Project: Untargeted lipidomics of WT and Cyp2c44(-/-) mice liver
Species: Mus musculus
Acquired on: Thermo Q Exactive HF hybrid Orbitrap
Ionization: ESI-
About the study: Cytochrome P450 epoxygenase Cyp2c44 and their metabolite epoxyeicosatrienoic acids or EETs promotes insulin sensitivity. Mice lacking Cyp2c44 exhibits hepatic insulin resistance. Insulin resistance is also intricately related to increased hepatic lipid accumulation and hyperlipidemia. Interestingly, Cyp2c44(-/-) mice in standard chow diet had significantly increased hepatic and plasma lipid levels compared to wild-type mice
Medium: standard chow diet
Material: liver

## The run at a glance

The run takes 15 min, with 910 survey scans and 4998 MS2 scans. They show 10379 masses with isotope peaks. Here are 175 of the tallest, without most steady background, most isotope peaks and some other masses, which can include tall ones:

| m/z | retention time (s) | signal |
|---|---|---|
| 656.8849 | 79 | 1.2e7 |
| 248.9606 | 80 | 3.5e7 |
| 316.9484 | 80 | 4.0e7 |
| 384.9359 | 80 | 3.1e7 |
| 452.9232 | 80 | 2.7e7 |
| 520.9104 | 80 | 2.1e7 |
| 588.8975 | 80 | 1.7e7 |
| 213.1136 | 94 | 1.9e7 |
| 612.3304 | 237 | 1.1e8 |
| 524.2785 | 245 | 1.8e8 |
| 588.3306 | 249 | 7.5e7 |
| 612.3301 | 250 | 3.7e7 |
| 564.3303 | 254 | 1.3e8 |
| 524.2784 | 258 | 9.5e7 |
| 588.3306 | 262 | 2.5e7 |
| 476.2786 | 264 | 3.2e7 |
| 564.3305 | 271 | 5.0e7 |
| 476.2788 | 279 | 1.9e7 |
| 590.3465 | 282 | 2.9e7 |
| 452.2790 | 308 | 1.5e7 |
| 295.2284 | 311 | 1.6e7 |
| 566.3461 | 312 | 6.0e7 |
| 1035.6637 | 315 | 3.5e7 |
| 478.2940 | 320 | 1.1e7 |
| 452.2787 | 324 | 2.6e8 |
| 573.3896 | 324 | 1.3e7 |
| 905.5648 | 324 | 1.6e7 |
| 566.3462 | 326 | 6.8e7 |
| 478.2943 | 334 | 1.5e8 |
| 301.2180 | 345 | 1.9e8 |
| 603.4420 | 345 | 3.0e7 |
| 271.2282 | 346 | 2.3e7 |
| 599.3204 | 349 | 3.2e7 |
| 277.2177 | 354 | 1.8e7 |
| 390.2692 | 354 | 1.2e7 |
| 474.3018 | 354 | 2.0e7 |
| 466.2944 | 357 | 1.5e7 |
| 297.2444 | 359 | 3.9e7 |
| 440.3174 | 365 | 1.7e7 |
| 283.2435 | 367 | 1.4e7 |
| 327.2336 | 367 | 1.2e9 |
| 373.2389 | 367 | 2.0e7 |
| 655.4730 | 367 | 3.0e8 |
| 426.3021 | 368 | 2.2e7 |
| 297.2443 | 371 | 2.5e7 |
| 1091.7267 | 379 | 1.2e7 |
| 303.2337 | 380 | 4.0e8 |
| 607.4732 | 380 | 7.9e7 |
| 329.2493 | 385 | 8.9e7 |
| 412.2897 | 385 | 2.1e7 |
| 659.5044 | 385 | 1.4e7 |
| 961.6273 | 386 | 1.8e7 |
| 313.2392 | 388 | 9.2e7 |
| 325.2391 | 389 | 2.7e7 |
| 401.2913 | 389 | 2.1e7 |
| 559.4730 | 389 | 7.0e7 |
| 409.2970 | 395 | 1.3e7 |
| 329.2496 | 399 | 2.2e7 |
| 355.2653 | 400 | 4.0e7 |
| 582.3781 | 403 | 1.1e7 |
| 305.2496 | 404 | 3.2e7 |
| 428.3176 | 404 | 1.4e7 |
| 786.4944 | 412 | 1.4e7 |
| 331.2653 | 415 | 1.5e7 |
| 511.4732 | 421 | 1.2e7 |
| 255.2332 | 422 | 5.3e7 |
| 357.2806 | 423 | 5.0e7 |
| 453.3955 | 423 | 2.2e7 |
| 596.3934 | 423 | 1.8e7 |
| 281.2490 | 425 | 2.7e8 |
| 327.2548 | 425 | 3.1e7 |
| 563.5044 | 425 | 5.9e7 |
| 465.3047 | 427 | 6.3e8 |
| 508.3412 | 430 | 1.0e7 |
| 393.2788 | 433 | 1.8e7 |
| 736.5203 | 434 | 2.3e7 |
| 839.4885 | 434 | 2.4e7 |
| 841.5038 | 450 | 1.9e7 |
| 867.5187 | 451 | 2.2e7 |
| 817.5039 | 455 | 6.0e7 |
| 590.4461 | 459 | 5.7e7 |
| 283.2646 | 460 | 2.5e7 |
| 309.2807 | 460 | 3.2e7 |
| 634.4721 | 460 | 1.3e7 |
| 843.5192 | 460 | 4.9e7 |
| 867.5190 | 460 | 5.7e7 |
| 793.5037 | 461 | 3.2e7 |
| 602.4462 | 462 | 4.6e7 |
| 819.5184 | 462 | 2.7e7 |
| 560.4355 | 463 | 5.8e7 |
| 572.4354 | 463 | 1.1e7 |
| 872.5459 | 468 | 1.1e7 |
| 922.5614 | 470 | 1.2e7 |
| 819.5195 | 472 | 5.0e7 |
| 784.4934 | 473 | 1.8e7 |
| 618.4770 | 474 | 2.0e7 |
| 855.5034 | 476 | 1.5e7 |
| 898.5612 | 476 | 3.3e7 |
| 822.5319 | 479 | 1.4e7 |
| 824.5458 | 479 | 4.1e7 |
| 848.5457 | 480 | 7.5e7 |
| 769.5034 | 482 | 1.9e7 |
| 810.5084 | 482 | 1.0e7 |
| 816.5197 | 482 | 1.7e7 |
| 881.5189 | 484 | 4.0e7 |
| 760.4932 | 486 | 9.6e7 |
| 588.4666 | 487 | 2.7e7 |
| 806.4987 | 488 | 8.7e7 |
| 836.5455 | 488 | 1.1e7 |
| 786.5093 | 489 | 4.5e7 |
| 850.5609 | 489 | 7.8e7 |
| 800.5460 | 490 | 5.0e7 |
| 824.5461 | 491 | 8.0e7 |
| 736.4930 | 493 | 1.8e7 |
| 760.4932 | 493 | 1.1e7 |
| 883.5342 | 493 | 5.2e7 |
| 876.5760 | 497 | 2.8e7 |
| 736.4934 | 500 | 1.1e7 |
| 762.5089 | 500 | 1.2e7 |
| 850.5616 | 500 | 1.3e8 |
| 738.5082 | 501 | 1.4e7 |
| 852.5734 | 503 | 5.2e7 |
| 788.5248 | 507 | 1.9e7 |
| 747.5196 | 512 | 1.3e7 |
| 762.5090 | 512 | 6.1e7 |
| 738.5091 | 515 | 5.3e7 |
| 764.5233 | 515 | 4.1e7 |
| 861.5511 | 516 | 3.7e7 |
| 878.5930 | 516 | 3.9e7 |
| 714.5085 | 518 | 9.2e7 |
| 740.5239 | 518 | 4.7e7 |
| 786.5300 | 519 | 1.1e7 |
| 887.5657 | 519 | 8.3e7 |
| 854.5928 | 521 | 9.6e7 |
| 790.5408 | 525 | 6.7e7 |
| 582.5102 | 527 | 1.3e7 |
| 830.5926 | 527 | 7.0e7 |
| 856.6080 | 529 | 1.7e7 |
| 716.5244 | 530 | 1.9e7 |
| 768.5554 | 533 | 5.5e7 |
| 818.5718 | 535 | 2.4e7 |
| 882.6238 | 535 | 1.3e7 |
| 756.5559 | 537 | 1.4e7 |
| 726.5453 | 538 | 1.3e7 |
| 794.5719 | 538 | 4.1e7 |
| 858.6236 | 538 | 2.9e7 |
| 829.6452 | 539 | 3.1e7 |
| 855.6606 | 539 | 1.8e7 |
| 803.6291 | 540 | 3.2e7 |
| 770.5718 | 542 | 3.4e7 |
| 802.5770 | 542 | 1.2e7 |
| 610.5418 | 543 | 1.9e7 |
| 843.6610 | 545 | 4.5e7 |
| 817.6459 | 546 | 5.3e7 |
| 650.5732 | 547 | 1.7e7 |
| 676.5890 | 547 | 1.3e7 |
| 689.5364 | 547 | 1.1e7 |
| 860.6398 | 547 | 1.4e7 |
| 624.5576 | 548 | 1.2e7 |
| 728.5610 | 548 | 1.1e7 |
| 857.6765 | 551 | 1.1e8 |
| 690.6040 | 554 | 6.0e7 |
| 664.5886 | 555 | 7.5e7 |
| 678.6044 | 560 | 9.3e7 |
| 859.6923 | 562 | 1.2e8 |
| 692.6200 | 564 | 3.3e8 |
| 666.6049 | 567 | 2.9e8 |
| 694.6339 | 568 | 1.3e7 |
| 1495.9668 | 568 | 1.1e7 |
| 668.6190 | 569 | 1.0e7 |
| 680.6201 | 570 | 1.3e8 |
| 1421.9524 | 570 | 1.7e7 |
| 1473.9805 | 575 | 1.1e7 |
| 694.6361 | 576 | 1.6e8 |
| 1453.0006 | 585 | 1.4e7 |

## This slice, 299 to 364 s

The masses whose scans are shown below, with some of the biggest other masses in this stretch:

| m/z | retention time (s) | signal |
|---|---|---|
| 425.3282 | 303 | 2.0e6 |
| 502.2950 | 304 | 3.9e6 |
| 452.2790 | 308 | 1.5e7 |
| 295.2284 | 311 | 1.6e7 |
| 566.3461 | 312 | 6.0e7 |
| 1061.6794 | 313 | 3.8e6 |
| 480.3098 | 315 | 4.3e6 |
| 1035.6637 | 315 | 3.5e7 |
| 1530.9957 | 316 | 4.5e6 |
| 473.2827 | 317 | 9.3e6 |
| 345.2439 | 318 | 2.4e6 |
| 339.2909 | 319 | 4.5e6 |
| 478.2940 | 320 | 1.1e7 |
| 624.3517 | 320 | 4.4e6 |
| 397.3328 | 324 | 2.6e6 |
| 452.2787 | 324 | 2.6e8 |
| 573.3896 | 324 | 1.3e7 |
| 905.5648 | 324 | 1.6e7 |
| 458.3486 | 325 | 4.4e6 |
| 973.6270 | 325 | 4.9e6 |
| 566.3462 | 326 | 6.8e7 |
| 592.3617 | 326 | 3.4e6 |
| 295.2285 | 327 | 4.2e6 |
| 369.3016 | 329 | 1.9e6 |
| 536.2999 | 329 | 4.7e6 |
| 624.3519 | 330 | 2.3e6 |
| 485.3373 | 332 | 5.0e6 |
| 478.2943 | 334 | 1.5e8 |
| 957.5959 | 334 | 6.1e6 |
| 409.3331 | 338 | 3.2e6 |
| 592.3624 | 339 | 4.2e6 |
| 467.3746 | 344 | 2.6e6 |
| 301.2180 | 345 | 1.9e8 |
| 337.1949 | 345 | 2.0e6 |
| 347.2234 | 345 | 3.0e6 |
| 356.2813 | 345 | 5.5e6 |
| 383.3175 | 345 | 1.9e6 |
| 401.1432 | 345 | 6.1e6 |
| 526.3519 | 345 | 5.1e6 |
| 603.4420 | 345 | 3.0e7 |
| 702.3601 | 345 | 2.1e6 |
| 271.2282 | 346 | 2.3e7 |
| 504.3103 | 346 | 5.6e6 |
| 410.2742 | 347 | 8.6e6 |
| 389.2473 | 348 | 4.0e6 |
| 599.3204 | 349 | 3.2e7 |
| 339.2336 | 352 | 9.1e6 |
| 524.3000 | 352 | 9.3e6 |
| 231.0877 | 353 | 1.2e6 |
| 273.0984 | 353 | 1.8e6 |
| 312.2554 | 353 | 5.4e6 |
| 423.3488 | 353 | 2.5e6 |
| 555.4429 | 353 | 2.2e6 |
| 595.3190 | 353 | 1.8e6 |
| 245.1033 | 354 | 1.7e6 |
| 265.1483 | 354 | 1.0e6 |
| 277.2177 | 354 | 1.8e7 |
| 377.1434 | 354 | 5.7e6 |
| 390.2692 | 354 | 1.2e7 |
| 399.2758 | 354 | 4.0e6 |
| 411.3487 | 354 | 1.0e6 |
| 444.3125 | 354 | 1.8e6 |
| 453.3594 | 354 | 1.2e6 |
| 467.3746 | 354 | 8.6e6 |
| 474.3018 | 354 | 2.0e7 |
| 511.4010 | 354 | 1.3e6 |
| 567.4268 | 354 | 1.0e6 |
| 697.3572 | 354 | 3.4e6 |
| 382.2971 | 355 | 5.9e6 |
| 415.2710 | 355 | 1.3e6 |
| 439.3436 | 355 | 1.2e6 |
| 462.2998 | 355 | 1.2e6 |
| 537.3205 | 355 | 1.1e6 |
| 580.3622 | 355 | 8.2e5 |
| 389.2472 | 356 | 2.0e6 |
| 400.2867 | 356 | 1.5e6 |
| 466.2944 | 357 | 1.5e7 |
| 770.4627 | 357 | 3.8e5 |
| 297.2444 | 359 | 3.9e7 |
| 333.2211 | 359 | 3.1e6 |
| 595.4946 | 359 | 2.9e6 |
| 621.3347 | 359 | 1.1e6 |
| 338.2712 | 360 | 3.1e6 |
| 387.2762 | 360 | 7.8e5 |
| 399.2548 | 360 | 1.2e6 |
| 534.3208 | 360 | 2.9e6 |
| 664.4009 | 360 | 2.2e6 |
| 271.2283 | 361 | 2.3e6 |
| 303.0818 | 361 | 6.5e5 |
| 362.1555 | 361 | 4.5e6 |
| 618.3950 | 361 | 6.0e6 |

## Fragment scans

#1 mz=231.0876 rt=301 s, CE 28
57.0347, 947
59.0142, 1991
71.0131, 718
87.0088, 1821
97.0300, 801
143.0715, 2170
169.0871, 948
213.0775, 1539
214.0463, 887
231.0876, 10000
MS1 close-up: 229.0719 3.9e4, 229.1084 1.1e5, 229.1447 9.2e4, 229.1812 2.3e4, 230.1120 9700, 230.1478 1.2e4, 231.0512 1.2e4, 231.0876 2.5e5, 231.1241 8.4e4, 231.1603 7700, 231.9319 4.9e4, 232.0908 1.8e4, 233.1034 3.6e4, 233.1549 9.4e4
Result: Composition C10H15O6-; not identified further.
Peak assignments:
  231.0876 = precursor
  213.0775 = C10H13O5- (loss of H2O)
  169.0871 = C9H13O3- (loss of CH2O3)
  143.0715 = C7H11O3- (loss of C3H4O3)
  97.0300 = C5H5O2- (loss of C5H10O4)
  87.0088 = C3H3O3- (loss of C7H12O3)
  71.0131 = C3H3O2- (loss of C7H12O4)
  59.0142 = C2H3O2- (loss of C8H12O4)
  57.0347 = C3H5O- (loss of C7H10O5)

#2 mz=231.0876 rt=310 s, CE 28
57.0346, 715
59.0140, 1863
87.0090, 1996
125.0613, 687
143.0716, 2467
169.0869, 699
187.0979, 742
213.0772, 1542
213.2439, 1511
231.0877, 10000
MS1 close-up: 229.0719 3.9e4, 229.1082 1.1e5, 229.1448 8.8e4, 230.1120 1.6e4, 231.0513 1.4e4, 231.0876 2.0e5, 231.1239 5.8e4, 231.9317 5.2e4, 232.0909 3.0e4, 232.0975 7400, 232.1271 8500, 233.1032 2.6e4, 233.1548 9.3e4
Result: Composition C10H15O6-; not identified further.
Peak assignments:
  231.0877 = precursor
  213.0772 = C10H13O5- (loss of H2O)
  187.0979 = C9H15O4- (loss of CO2)
  169.0869 = C9H13O3- (loss of CH2O3)
  143.0716 = C7H11O3- (loss of C3H4O3)
  125.0613 = C7H9O2- (loss of C3H6O4)
  87.0090 = C3H3O3- (loss of C7H12O3)
  59.0140 = C2H3O2- (loss of C8H12O4)
  57.0346 = C3H5O- (loss of C7H10O5)

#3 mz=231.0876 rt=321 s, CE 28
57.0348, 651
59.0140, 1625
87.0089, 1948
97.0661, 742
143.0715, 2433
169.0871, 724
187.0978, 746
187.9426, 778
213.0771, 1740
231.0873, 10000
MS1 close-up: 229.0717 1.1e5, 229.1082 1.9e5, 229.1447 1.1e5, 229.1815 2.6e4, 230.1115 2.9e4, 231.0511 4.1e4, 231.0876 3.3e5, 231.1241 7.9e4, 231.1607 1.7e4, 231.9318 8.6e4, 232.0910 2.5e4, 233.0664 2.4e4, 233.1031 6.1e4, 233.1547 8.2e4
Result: Composition C10H15O6-; not identified further.
Peak assignments:
  231.0873 = precursor
  213.0771 = C10H13O5- (loss of H2O)
  187.0978 = C9H15O4- (loss of CO2)
  169.0871 = C9H13O3- (loss of CH2O3)
  143.0715 = C7H11O3- (loss of C3H4O3)
  97.0661 = C6H9O- (loss of C4H6O5)
  87.0089 = C3H3O3- (loss of C7H12O3)
  59.0140 = C2H3O2- (loss of C8H12O4)
  57.0348 = C3H5O- (loss of C7H10O5)

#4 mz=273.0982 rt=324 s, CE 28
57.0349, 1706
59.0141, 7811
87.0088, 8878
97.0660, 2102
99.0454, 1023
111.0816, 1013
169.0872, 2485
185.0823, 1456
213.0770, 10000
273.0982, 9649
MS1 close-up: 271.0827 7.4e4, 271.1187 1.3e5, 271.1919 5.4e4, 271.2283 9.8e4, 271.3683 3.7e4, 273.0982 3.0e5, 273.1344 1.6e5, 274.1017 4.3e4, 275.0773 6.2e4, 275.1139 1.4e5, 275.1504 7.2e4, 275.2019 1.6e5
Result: Composition C12H17O7-; not identified further.
Peak assignments:
  273.0982 = precursor
  213.0770 = C10H13O5- (loss of C2H4O2)
  185.0823 = C9H13O4- (loss of C3H4O3)
  169.0872 = C9H13O3- (loss of C3H4O4)
  111.0816 = C7H11O- (loss of C5H6O6)
  99.0454 = C5H7O2- (loss of C7H10O5)
  97.0660 = C6H9O- (loss of C6H8O6)
  87.0088 = C3H3O3- (loss of C9H14O4)
  59.0141 = C2H3O2-
  57.0349 = C3H5O-

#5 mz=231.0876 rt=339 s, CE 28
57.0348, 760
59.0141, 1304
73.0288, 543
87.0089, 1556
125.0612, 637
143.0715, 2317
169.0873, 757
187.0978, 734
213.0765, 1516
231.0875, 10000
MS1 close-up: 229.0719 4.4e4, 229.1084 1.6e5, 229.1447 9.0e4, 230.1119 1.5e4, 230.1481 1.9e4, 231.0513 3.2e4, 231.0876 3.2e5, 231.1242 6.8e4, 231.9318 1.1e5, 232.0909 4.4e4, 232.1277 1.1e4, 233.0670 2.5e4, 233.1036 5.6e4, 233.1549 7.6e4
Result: Composition C10H15O6-; not identified further.
Peak assignments:
  231.0875 = precursor
  213.0765 = C10H13O5- (loss of H2O)
  187.0978 = C9H15O4- (loss of CO2)
  169.0873 = C9H13O3- (loss of CH2O3)
  143.0715 = C7H11O3- (loss of C3H4O3)
  125.0612 = C7H9O2- (loss of C3H6O4)
  87.0089 = C3H3O3- (loss of C7H12O3)
  73.0288 = C3H5O2- (loss of C7H10O4)
  59.0141 = C2H3O2- (loss of C8H12O4)
  57.0348 = C3H5O- (loss of C7H10O5)

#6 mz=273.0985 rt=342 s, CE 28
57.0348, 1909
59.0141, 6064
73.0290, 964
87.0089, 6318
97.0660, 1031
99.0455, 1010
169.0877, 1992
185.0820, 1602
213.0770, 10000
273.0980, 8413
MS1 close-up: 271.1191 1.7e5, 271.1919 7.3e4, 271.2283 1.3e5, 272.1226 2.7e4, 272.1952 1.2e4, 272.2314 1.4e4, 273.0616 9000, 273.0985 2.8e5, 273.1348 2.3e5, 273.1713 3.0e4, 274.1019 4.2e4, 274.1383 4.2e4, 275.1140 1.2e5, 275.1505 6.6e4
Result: Composition C12H17O7-; not identified further.
Peak assignments:
  273.0980 = precursor
  213.0770 = C10H13O5- (loss of C2H4O2)
  185.0820 = C9H13O4- (loss of C3H4O3)
  169.0877 = C9H13O3- (loss of C3H4O4)
  99.0455 = C5H7O2- (loss of C7H10O5)
  97.0660 = C6H9O- (loss of C6H8O6)
  87.0089 = C3H3O3- (loss of C9H14O4)
  73.0290 = C3H5O2-
  59.0141 = C2H3O2-
  57.0348 = C3H5O-

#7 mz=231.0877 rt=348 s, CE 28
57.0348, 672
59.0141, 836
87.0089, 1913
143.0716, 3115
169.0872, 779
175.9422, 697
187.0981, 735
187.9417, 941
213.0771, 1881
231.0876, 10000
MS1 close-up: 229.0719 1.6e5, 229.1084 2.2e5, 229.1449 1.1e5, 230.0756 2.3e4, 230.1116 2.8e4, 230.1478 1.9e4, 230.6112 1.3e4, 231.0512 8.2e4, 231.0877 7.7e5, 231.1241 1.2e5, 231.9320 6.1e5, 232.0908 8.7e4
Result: Composition C10H15O6-; not identified further.
Peak assignments:
  231.0876 = precursor
  213.0771 = C10H13O5- (loss of H2O)
  187.0981 = C9H15O4- (loss of CO2)
  169.0872 = C9H13O3- (loss of CH2O3)
  143.0716 = C7H11O3- (loss of C3H4O3)
  87.0089 = C3H3O3- (loss of C7H12O3)
  59.0141 = C2H3O2- (loss of C8H12O4)
  57.0348 = C3H5O- (loss of C7H10O5)

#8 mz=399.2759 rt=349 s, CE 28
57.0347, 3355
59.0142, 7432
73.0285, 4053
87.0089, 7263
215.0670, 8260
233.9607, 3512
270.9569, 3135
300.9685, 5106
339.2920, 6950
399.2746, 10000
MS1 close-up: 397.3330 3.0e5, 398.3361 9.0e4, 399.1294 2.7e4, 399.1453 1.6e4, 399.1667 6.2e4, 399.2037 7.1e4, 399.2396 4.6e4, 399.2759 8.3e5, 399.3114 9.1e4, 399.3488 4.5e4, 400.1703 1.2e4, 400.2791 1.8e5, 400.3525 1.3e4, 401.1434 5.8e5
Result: Tentative composition C22H39O6-.

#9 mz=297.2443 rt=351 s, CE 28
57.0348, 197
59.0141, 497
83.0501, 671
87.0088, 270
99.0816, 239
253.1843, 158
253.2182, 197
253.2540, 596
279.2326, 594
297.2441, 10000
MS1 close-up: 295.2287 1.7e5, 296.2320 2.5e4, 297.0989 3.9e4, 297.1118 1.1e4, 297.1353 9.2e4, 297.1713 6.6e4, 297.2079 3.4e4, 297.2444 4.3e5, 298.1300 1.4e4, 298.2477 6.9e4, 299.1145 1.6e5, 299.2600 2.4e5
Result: Composition C18H33O3-; not identified further.
Peak assignments:
  297.2441 = precursor
  279.2326 = C18H31O2- (loss of H2O)
  253.2540 = C17H33O- (loss of CO2)
  253.2182 = C16H29O2- (loss of C2H4O)
  99.0816 = C6H11O- (loss of C12H22O2)
  87.0088 = C3H3O3-
  83.0501 = C5H7O-
  59.0141 = C2H3O2-
  57.0348 = C3H5O-

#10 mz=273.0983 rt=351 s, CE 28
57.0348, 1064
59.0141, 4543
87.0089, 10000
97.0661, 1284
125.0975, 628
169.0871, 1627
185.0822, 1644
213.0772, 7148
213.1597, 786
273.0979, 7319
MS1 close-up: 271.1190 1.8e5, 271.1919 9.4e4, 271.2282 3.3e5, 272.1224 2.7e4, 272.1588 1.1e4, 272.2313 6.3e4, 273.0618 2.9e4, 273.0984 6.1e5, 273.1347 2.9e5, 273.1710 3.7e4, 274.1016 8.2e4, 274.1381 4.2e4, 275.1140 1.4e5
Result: Composition C12H17O7-; not identified further.
Peak assignments:
  273.0979 = precursor
  213.0772 = C10H13O5- (loss of C2H4O2)
  185.0822 = C9H13O4- (loss of C3H4O3)
  169.0871 = C9H13O3- (loss of C3H4O4)
  125.0975 = C8H13O- (loss of C4H4O6)
  97.0661 = C6H9O- (loss of C6H8O6)
  87.0089 = C3H3O3- (loss of C9H14O4)
  59.0141 = C2H3O2-
  57.0348 = C3H5O-

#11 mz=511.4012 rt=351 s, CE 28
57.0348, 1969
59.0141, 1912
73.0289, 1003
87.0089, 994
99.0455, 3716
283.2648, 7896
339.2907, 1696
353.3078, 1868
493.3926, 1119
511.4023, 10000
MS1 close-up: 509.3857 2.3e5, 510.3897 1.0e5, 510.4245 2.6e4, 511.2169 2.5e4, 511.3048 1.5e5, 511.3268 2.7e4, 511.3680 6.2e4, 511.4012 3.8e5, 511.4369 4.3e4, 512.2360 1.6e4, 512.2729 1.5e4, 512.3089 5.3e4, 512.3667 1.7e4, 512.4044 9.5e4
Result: Composition C30H55O6-; not identified further.
Peak assignments:
  511.4023 = precursor
  353.3078 = C22H41O3- (loss of C8H14O3)
  339.2907 = C21H39O3- (loss of C9H16O3)
  283.2648 = C18H35O2-
  99.0455 = C5H7O2-
  87.0089 = C3H3O3-
  73.0289 = C3H5O2-
  59.0141 = C2H3O2-
  57.0348 = C3H5O-

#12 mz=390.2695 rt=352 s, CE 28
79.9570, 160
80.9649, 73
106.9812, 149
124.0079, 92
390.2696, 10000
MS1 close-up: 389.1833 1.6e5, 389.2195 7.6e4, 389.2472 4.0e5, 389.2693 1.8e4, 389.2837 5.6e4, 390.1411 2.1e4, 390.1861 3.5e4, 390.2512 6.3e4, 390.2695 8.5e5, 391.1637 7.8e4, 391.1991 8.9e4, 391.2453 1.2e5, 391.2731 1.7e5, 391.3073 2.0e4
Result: [M-H]- of C20H41NO4S; a weak lead is Tau-C18:0, CCCCCCCCCCCCCCCCCC(=O)NCCS(=O)(=O)O or something close to it.
Peak assignments:
  390.2696 = precursor
  124.0079 = C2H6NO3S-
  106.9812 = C2H3O3S-
  80.9649 = HO3S-

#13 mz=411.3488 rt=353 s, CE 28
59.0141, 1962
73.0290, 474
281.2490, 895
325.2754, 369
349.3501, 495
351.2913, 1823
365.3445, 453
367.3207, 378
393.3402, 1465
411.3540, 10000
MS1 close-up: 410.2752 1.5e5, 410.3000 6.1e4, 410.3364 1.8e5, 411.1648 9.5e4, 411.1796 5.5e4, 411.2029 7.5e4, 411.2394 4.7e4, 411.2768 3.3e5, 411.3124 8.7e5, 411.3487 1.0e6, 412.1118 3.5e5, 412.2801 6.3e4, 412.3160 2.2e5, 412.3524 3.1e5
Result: Fragments with one fitting formula: 59.0141 C2H3O2-. The spectrum may be mixed.

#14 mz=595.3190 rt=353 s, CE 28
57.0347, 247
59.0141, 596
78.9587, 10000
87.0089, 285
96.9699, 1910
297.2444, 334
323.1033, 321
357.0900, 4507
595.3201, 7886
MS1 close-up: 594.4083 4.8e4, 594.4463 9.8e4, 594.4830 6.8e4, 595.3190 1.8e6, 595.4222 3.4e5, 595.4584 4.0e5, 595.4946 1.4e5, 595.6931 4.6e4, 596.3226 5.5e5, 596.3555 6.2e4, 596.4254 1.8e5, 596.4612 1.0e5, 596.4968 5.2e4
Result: [M-H]- of C27H53N2O8PS; a weak lead is hexadecanoyl-4'-phosphopantetheine, CCCCCCCCCCCCCCCC(=O)SCCNC(=O)CCNC(=O)C(O)C(C)(C)COP(=O)(O)O or something close to it.
Peak assignments:
  595.3201 = precursor
  357.0900 = C11H22N2O7PS-
  96.9699 = H2O4P-
  78.9587 = O3P-
  59.0141 = C2H3O2-

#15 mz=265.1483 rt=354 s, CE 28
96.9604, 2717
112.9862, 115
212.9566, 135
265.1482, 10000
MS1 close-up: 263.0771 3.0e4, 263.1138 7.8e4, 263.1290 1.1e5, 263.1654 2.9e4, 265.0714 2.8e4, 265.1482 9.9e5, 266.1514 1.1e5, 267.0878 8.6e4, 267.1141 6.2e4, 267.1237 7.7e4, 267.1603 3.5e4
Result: Ion C12H25O4S-, likely [M-H]- of C12H26O4S; structure open.
Peak assignments:
  265.1482 = precursor
  96.9604 = HO4S- (loss of C12H24)

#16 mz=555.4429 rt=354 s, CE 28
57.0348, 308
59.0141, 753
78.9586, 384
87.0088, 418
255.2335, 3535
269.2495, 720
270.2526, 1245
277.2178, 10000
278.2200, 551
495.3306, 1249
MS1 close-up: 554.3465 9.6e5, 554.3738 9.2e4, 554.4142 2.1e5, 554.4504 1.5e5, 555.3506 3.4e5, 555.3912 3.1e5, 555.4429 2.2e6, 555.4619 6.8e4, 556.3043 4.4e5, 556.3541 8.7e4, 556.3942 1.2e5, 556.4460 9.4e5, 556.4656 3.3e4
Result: Tentative composition C36H59O4-.
Peak assignments:
  277.2178 = C18H29O2-
  269.2495 = C17H33O2-
  255.2335 = C16H31O2-
  87.0088 = C3H3O3-
  59.0141 = C2H3O2-

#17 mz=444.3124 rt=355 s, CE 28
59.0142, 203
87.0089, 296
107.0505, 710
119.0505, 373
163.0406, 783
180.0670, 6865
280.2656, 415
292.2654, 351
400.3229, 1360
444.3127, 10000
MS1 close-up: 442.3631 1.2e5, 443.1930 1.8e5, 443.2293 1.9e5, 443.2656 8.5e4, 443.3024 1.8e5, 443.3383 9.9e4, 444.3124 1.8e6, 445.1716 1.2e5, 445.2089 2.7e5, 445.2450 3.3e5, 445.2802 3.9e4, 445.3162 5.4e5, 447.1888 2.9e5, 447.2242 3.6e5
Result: Tentatively the lipid FA 18:1 amide of tyrosine (C27H43NO4, [M-H]-).
Peak assignments:
  444.3127 = precursor
  400.3229 = C26H42NO2- (loss of CO2)
  292.2654 = C19H34NO- (loss of C8H8O3)
  280.2656 = C18H34NO- (loss of C9H8O3)
  180.0670 = C9H10NO3-
  163.0406 = C9H7O3-
  119.0505 = C8H7O-
  107.0505 = C7H7O-
  87.0089 = C3H3O3-

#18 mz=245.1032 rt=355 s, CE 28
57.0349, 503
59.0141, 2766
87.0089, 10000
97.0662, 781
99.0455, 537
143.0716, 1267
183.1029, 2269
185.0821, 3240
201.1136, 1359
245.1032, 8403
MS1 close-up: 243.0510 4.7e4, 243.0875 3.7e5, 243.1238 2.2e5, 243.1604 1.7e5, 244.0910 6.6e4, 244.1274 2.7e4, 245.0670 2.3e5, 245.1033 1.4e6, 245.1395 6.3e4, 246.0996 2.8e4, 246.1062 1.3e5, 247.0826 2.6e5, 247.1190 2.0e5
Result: Composition C11H17O6-; not identified further.
Peak assignments:
  245.1032 = precursor
  201.1136 = C10H17O4- (loss of CO2)
  185.0821 = C9H13O4- (loss of C2H4O2)
  183.1029 = C10H15O3- (loss of CH2O3)
  143.0716 = C7H11O3- (loss of C4H6O3)
  99.0455 = C5H7O2- (loss of C6H10O4)
  97.0662 = C6H9O- (loss of C5H8O5)
  87.0089 = C3H3O3- (loss of C8H14O3)
  59.0141 = C2H3O2- (loss of C9H14O4)
  57.0349 = C3H5O- (loss of C8H12O5)

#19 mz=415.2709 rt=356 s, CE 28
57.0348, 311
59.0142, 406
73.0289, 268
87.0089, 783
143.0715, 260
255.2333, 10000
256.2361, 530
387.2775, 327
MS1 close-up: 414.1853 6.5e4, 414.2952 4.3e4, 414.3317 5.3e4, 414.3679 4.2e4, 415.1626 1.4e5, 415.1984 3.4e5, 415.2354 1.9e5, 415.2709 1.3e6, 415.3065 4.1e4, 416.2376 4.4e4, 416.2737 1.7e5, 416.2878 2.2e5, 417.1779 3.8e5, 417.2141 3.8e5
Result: Tentative composition C22H39O7-.
Peak assignments:
  255.2333 = C16H31O2- (loss of C6H8O5)
  87.0089 = C3H3O3-
  59.0142 = C2H3O2-

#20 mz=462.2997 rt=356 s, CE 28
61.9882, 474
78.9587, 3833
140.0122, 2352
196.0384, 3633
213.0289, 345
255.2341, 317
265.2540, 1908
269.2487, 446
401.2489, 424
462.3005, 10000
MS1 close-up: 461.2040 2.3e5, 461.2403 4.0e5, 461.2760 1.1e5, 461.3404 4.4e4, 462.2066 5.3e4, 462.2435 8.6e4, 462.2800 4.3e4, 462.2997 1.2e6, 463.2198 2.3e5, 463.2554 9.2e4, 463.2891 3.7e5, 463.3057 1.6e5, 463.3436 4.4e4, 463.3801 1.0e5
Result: Composition C23H45NO6P-; not identified further.
Peak assignments:
  462.3005 = precursor
  269.2487 = C17H33O2- (loss of C6H12NO4P)
  265.2540 = C18H33O- (loss of C5H12NO5P)
  255.2341 = C16H31O2-
  196.0384 = C5H11NO5P-
  140.0122 = C2H7NO4P-
  78.9587 = O3P-

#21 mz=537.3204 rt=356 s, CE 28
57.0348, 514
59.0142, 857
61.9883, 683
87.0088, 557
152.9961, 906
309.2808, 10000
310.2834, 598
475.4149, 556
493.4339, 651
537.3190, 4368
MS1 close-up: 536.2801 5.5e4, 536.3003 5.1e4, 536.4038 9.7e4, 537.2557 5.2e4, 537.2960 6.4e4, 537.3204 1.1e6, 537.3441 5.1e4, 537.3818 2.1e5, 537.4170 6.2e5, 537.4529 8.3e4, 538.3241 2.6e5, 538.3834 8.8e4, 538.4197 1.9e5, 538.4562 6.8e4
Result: Tentatively the lipid LPG 20:1 (C26H51O9P, [M-H]-).
Peak assignments:
  537.3190 = precursor
  309.2808 = C20H37O2-
  152.9961 = C3H6O5P-
  87.0088 = C3H3O3-
  59.0142 = C2H3O2-
  57.0348 = C3H5O-

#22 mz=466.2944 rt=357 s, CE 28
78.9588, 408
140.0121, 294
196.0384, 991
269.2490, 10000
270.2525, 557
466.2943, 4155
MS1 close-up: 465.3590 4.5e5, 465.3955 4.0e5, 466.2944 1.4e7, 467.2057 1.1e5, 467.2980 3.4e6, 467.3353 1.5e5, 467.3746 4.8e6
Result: [M-H]- of LPE 17:0, C22H46NO7P (rule-based lipid annotation).
Peak assignments:
  466.2943 = precursor
  269.2490 = C17H33O2- (loss of C5H12NO5P)
  196.0384 = C5H11NO5P-
  78.9588 = O3P-

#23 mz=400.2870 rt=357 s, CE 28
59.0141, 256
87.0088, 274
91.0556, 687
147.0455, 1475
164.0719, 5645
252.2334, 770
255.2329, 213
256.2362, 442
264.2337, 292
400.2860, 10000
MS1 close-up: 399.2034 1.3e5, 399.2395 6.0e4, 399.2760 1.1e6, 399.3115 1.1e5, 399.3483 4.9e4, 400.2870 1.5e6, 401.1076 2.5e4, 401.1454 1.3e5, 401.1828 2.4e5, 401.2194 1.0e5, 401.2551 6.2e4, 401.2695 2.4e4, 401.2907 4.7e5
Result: Tentatively the lipid FA 16:1 amide of phenylalanine (C25H39NO3, [M-H]-).
Peak assignments:
  400.2860 = precursor
  264.2337 = C17H30NO- (loss of C8H8O2)
  252.2334 = C16H30NO- (loss of C9H8O2)
  164.0719 = C9H10NO2-
  147.0455 = C9H7O2-
  91.0556 = C7H7-
  87.0088 = C3H3O3-
  59.0141 = C2H3O2-

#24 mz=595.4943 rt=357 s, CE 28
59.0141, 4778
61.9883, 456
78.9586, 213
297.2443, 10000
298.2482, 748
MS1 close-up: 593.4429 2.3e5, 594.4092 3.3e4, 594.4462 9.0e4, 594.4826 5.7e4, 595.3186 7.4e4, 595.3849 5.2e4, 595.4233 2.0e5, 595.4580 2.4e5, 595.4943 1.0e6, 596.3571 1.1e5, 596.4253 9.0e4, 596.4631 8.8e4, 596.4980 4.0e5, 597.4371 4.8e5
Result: Appears at about the same time as scan 9, and together they fit one molecule, C18H34O3, as [M-H]- there and [2M-H]- here. That would make the ion C36H67O6-.
Peak assignments:
  297.2443 = C18H33O3-
  59.0141 = C2H3O2-

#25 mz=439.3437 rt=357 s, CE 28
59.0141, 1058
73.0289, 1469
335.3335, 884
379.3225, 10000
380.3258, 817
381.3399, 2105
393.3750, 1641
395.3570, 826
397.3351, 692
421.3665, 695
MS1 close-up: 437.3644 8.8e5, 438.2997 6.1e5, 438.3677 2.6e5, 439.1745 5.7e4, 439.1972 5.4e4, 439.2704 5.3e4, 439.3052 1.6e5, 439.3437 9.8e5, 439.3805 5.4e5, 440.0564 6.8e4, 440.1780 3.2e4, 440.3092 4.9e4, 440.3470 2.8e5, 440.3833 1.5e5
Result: Composition C26H47O5-; not identified further.
Peak assignments:
  379.3225 = C24H43O3- (loss of C2H4O2)
  335.3335 = C23H43O- (loss of C3H4O4)
  73.0289 = C3H5O2-
  59.0141 = C2H3O2-

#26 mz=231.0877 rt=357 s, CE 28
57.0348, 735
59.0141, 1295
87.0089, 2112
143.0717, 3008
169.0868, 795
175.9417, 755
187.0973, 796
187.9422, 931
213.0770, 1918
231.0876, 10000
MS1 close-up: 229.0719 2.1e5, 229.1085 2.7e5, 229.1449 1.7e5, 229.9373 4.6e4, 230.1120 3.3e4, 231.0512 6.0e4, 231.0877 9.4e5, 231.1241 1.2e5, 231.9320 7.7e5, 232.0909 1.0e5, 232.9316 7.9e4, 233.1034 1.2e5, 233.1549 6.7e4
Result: Composition C10H15O6-; not identified further.
Peak assignments:
  231.0876 = precursor
  213.0770 = C10H13O5- (loss of H2O)
  187.0973 = C9H15O4- (loss of CO2)
  169.0868 = C9H13O3- (loss of CH2O3)
  143.0717 = C7H11O3- (loss of C3H4O3)
  87.0089 = C3H3O3- (loss of C7H12O3)
  59.0141 = C2H3O2- (loss of C8H12O4)
  57.0348 = C3H5O- (loss of C7H10O5)

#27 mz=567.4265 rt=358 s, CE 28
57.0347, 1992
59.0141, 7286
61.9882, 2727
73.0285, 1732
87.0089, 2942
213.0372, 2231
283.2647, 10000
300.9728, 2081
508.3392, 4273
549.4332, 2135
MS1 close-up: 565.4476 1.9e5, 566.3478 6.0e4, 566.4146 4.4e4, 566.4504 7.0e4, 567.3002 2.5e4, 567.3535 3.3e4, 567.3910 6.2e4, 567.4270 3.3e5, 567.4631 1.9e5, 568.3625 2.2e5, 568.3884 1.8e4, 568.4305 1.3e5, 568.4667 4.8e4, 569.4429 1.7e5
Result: Fragments with one fitting formula: 87.0089 C3H3O3-, 59.0141 C2H3O2-, 57.0347 C3H5O-.

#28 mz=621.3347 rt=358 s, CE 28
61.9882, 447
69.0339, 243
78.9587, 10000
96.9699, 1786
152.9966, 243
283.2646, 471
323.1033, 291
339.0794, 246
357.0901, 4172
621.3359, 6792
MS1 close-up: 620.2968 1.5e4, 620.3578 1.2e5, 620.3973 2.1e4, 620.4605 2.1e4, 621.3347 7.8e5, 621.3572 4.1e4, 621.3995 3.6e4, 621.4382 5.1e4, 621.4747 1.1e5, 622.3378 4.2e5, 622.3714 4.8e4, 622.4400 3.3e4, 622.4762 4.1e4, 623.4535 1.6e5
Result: Ion C29H54N2O8PS-, likely [M-H]- of C29H55N2O8PS; structure open.
Peak assignments:
  621.3359 = precursor
  357.0901 = C11H22N2O7PS-
  283.2646 = C18H35O2-
  96.9699 = H2O4P-
  78.9587 = O3P-
Ranked candidates for C29H55N2O8PS [M-H]-:
  CCCCCCCCC=CCCCCCCCC(=O)SCCNC(=O)CCNC(=O)C(O)C(C)(C)COP(=O)(O)O (0.48)
  CCCCCCCCC=CCCCCCCCC(=O)OC(C(=O)NCCC(=O)NCCS)C(C)(C)COP(=O)(O)O (in silico) (0.04)
  other (0.48)

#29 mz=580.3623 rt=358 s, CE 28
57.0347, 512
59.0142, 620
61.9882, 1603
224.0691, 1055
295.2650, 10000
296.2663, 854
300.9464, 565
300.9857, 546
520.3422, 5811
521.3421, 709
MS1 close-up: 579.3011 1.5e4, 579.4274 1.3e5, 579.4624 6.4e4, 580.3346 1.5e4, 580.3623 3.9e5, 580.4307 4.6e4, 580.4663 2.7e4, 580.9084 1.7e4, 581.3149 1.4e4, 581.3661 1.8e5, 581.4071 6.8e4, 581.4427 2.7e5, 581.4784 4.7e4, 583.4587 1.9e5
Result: [M+HCOO]- of LPC 19:1, C27H54NO7P (rule-based lipid annotation). Double-bond position and branching are not determined.
Peak assignments:
  520.3422 = C26H51NO7P- (loss of C2H4O2)
  295.2650 = C19H35O2-
  224.0691 = C7H15NO5P-
  59.0142 = C2H3O2-
  57.0347 = C3H5O-

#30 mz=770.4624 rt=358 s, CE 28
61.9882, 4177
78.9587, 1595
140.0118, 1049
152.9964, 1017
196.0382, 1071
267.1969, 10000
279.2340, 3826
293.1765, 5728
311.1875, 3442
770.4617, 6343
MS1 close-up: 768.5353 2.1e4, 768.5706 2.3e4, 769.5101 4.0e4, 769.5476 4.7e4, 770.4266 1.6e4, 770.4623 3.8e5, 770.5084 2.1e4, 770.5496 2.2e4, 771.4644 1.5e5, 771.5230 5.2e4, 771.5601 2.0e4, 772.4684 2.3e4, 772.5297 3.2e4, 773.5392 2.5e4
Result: Tentative composition C40H69NO11P-.
Peak assignments:
  770.4617 = precursor
  311.1875 = C17H27O5-
  293.1765 = C17H25O4-
  279.2340 = C18H31O2-
  267.1969 = C16H27O3-
  196.0382 = C5H11NO5P-
  152.9964 = C3H6O5P-
  140.0118 = C2H7NO4P-
  78.9587 = O3P-

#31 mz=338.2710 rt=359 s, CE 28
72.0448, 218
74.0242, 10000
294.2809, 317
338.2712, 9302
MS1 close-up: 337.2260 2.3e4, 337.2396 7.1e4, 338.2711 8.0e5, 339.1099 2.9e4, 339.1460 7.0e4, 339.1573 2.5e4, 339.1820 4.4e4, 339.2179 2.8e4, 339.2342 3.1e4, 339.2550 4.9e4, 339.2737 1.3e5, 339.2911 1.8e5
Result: Ion C20H36NO3-, likely [M-H]- of C20H37NO3; structure open. Class: Carboxylic acids and derivatives.
Peak assignments:
  338.2712 = precursor
  74.0242 = C2H4NO2-

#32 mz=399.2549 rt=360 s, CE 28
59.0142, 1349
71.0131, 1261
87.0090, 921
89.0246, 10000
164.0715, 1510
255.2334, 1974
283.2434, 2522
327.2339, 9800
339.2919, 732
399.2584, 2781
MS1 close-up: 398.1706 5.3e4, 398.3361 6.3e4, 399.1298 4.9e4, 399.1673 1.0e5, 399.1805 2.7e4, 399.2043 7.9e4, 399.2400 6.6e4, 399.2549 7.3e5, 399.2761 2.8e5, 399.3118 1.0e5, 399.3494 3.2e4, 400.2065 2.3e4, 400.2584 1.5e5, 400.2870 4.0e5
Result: Tentatively the lipid FA 22:6 ester of lactic acid (C25H36O4, [M-H]-). The spectrum may be mixed.
Peak assignments:
  399.2584 = precursor
  327.2339 = C22H31O2- (loss of C3H4O2)
  283.2434 = C21H31- (loss of C4H4O4)
  89.0246 = C3H5O3-
  87.0090 = C3H3O3-
  71.0131 = C3H3O2-
  59.0142 = C2H3O2-

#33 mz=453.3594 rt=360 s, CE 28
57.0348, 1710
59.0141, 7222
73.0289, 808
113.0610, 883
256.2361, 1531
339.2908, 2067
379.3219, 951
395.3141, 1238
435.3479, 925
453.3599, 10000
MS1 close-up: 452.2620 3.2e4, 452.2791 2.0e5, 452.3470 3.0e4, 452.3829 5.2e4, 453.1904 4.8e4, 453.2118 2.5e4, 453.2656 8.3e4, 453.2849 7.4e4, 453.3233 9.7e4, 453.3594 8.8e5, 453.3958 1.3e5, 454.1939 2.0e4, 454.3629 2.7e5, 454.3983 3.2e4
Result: Tentative composition C27H49O5-.
Peak assignments:
  453.3599 = precursor
  435.3479 = C27H47O4- (loss of H2O)
  379.3219 = C24H43O3- (loss of C3H6O2)
  339.2908 = C21H39O3- (loss of C6H10O2)
  113.0610 = C6H9O2-
  73.0289 = C3H5O2-
  59.0141 = C2H3O2-
  57.0348 = C3H5O-

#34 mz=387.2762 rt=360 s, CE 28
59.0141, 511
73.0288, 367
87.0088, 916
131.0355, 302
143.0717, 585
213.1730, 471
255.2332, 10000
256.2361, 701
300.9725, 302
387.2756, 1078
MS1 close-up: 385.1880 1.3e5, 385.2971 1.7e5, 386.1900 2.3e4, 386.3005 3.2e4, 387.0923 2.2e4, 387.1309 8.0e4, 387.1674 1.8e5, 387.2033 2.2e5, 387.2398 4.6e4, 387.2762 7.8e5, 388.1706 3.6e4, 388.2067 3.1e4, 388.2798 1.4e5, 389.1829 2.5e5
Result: Tentative composition C21H39O6-.
Peak assignments:
  387.2756 = precursor
  255.2332 = C16H31O2- (loss of C5H8O4)
  143.0717 = C7H11O3-
  87.0088 = C3H3O3-
  59.0141 = C2H3O2-

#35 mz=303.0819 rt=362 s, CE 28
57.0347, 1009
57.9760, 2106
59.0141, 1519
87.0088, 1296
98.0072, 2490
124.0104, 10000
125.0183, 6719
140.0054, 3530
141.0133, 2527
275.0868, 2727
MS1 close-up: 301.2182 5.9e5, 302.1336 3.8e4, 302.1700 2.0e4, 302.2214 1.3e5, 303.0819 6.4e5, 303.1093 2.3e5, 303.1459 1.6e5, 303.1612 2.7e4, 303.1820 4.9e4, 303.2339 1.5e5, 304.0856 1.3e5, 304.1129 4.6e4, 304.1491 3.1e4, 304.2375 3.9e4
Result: Losses from the precursor: CO to 275.0868. Fragments with one fitting formula: 87.0088 C3H3O3-, 59.0141 C2H3O2-, 57.0347 C3H5O-. Ranked ion formulas (unconfirmed): C15H15N2O3S- 0.43.

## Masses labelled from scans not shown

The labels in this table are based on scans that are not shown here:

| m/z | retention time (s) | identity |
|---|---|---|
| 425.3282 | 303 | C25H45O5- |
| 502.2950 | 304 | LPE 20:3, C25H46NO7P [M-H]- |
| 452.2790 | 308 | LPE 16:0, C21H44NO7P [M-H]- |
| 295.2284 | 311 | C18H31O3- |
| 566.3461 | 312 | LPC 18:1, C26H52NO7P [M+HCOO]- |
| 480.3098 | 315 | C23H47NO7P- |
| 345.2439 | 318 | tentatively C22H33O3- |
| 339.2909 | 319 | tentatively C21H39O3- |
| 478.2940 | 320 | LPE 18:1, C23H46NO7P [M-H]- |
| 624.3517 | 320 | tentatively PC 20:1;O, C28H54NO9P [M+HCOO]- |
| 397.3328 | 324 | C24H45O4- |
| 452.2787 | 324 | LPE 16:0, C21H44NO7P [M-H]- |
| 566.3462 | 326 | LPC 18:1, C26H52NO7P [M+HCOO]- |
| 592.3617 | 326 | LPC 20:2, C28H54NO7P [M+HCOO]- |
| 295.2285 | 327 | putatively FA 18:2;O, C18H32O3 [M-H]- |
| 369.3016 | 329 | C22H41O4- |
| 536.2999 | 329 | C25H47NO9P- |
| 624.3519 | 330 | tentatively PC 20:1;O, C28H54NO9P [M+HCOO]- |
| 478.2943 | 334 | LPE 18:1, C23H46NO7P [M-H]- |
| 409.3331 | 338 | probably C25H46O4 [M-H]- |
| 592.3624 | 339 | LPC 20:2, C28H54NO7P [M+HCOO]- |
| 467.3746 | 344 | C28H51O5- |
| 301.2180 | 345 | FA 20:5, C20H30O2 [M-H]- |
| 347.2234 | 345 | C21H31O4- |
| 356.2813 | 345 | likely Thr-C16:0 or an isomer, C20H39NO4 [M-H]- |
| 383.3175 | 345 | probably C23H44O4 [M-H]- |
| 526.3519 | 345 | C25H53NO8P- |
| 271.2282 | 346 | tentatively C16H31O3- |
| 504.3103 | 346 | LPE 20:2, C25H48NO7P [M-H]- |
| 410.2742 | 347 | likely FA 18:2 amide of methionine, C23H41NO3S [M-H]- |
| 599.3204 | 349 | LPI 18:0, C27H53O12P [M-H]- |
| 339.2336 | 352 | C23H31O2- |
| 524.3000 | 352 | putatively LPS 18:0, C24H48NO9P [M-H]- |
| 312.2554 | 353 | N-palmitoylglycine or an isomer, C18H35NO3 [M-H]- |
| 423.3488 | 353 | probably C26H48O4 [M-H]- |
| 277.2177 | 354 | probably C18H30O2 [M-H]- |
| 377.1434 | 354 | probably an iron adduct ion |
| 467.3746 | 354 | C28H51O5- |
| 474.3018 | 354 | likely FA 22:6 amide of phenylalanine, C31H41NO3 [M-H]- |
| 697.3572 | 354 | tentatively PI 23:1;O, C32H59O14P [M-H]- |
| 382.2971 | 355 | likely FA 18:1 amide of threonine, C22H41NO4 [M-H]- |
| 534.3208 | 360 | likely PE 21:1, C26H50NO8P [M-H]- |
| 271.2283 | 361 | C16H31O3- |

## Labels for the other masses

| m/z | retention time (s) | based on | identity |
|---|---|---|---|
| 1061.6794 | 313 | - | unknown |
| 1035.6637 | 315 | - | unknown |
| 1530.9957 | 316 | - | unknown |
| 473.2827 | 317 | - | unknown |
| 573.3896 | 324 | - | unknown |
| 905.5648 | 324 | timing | probably [2M-H]- of the molecule that gives 452.2787 (LPE 16:0) |
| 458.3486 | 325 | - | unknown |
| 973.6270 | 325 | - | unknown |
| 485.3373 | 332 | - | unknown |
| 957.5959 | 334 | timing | probably [2M-H]- of the molecule that gives 478.2943 (LPE 18:1) |
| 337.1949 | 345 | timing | probably [M+Cl]- of the molecule that gives 301.2180 (FA 20:5) |
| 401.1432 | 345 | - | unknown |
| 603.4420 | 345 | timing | probably [2M-H]- of the molecule that gives 301.2180 (FA 20:5) |
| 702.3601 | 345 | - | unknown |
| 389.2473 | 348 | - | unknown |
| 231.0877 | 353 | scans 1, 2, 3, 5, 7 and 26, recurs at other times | C10H15O6- (perhaps background, or a peak's tail) |
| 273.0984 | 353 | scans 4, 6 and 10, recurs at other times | C12H17O7- (perhaps background, or a peak's tail) |
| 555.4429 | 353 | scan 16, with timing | probably [2M-H]- of the molecule that gives 277.2177 (C18H30O2) |
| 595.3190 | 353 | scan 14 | tentatively hexadecanoyl-4'-phosphopantetheine or an isomer, C27H53N2O8PS [M-H]- |
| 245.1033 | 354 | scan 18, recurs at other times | C11H17O6- (perhaps background, or a peak's tail) |
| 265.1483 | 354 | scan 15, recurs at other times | probably C12H26O4S [M-H]- (perhaps background, or a peak's tail) |
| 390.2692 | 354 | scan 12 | tentatively Tau-C18:0 or an isomer, C20H41NO4S [M-H]- |
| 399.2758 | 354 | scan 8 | tentatively C22H39O6- |
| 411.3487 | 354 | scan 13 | unknown |
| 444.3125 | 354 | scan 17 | tentatively FA 18:1 amide of tyrosine, C27H43NO4 [M-H]- |
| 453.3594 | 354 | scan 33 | tentatively C27H49O5- |
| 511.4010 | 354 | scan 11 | C30H55O6- |
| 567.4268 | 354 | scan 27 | unknown |
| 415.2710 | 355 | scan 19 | tentatively C22H39O7- |
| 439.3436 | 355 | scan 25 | C26H47O5- |
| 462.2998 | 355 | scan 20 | C23H45NO6P- |
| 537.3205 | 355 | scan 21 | tentatively LPG 20:1, C26H51O9P [M-H]- |
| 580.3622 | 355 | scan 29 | LPC 19:1, C27H54NO7P [M+HCOO]- |
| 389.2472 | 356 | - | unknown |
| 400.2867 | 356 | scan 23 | tentatively FA 16:1 amide of phenylalanine, C25H39NO3 [M-H]- |
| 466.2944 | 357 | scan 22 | LPE 17:0, C22H46NO7P [M-H]- |
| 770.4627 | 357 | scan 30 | tentatively C40H69NO11P- |
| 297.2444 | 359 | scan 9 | C18H33O3-, which with 333.2211 and 595.4946 fits [M-H]- of C18H34O3 |
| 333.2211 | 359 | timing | probably [M+Cl]- of the molecule that gives 297.2444 (C18H34O3) |
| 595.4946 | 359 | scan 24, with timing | probably [2M-H]- of the molecule that gives 297.2444 (C18H34O3) |
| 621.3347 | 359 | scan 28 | probably C29H55N2O8PS [M-H]- |
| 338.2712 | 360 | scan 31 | probably C20H37NO3 [M-H]- |
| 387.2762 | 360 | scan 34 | tentatively C21H39O6- |
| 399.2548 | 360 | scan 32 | tentatively FA 22:6 ester of lactic acid, C25H36O4 [M-H]- (the spectrum may be mixed) |
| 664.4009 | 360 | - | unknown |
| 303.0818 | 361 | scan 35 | unknown |
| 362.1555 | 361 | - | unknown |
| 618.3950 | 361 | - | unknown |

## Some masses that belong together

- At 324 s, 2 masses probably come from one molecule, LPE 16:0 (C21H44NO7P): 452.2787 [M-H]- and 905.5648 [2M-H]-.
- At 334 s, 2 masses probably come from one molecule, LPE 18:1 (C23H46NO7P): 478.2943 [M-H]- and 957.5959 [2M-H]-.
- At 345 s, 3 masses probably come from one molecule, FA 20:5 (C20H30O2): 301.2180 [M-H]-, 337.1949 [M+Cl]- and 603.4420 [2M-H]-.
- At 354 s, 2 masses probably come from one molecule, C18H30O2: 277.2177 [M-H]- and 555.4429 [2M-H]-.
- At 359 s, 3 masses probably come from one molecule, C18H34O3: 297.2444 [M-H]-, 333.2211 [M+Cl]- and 595.4946 [2M-H]-.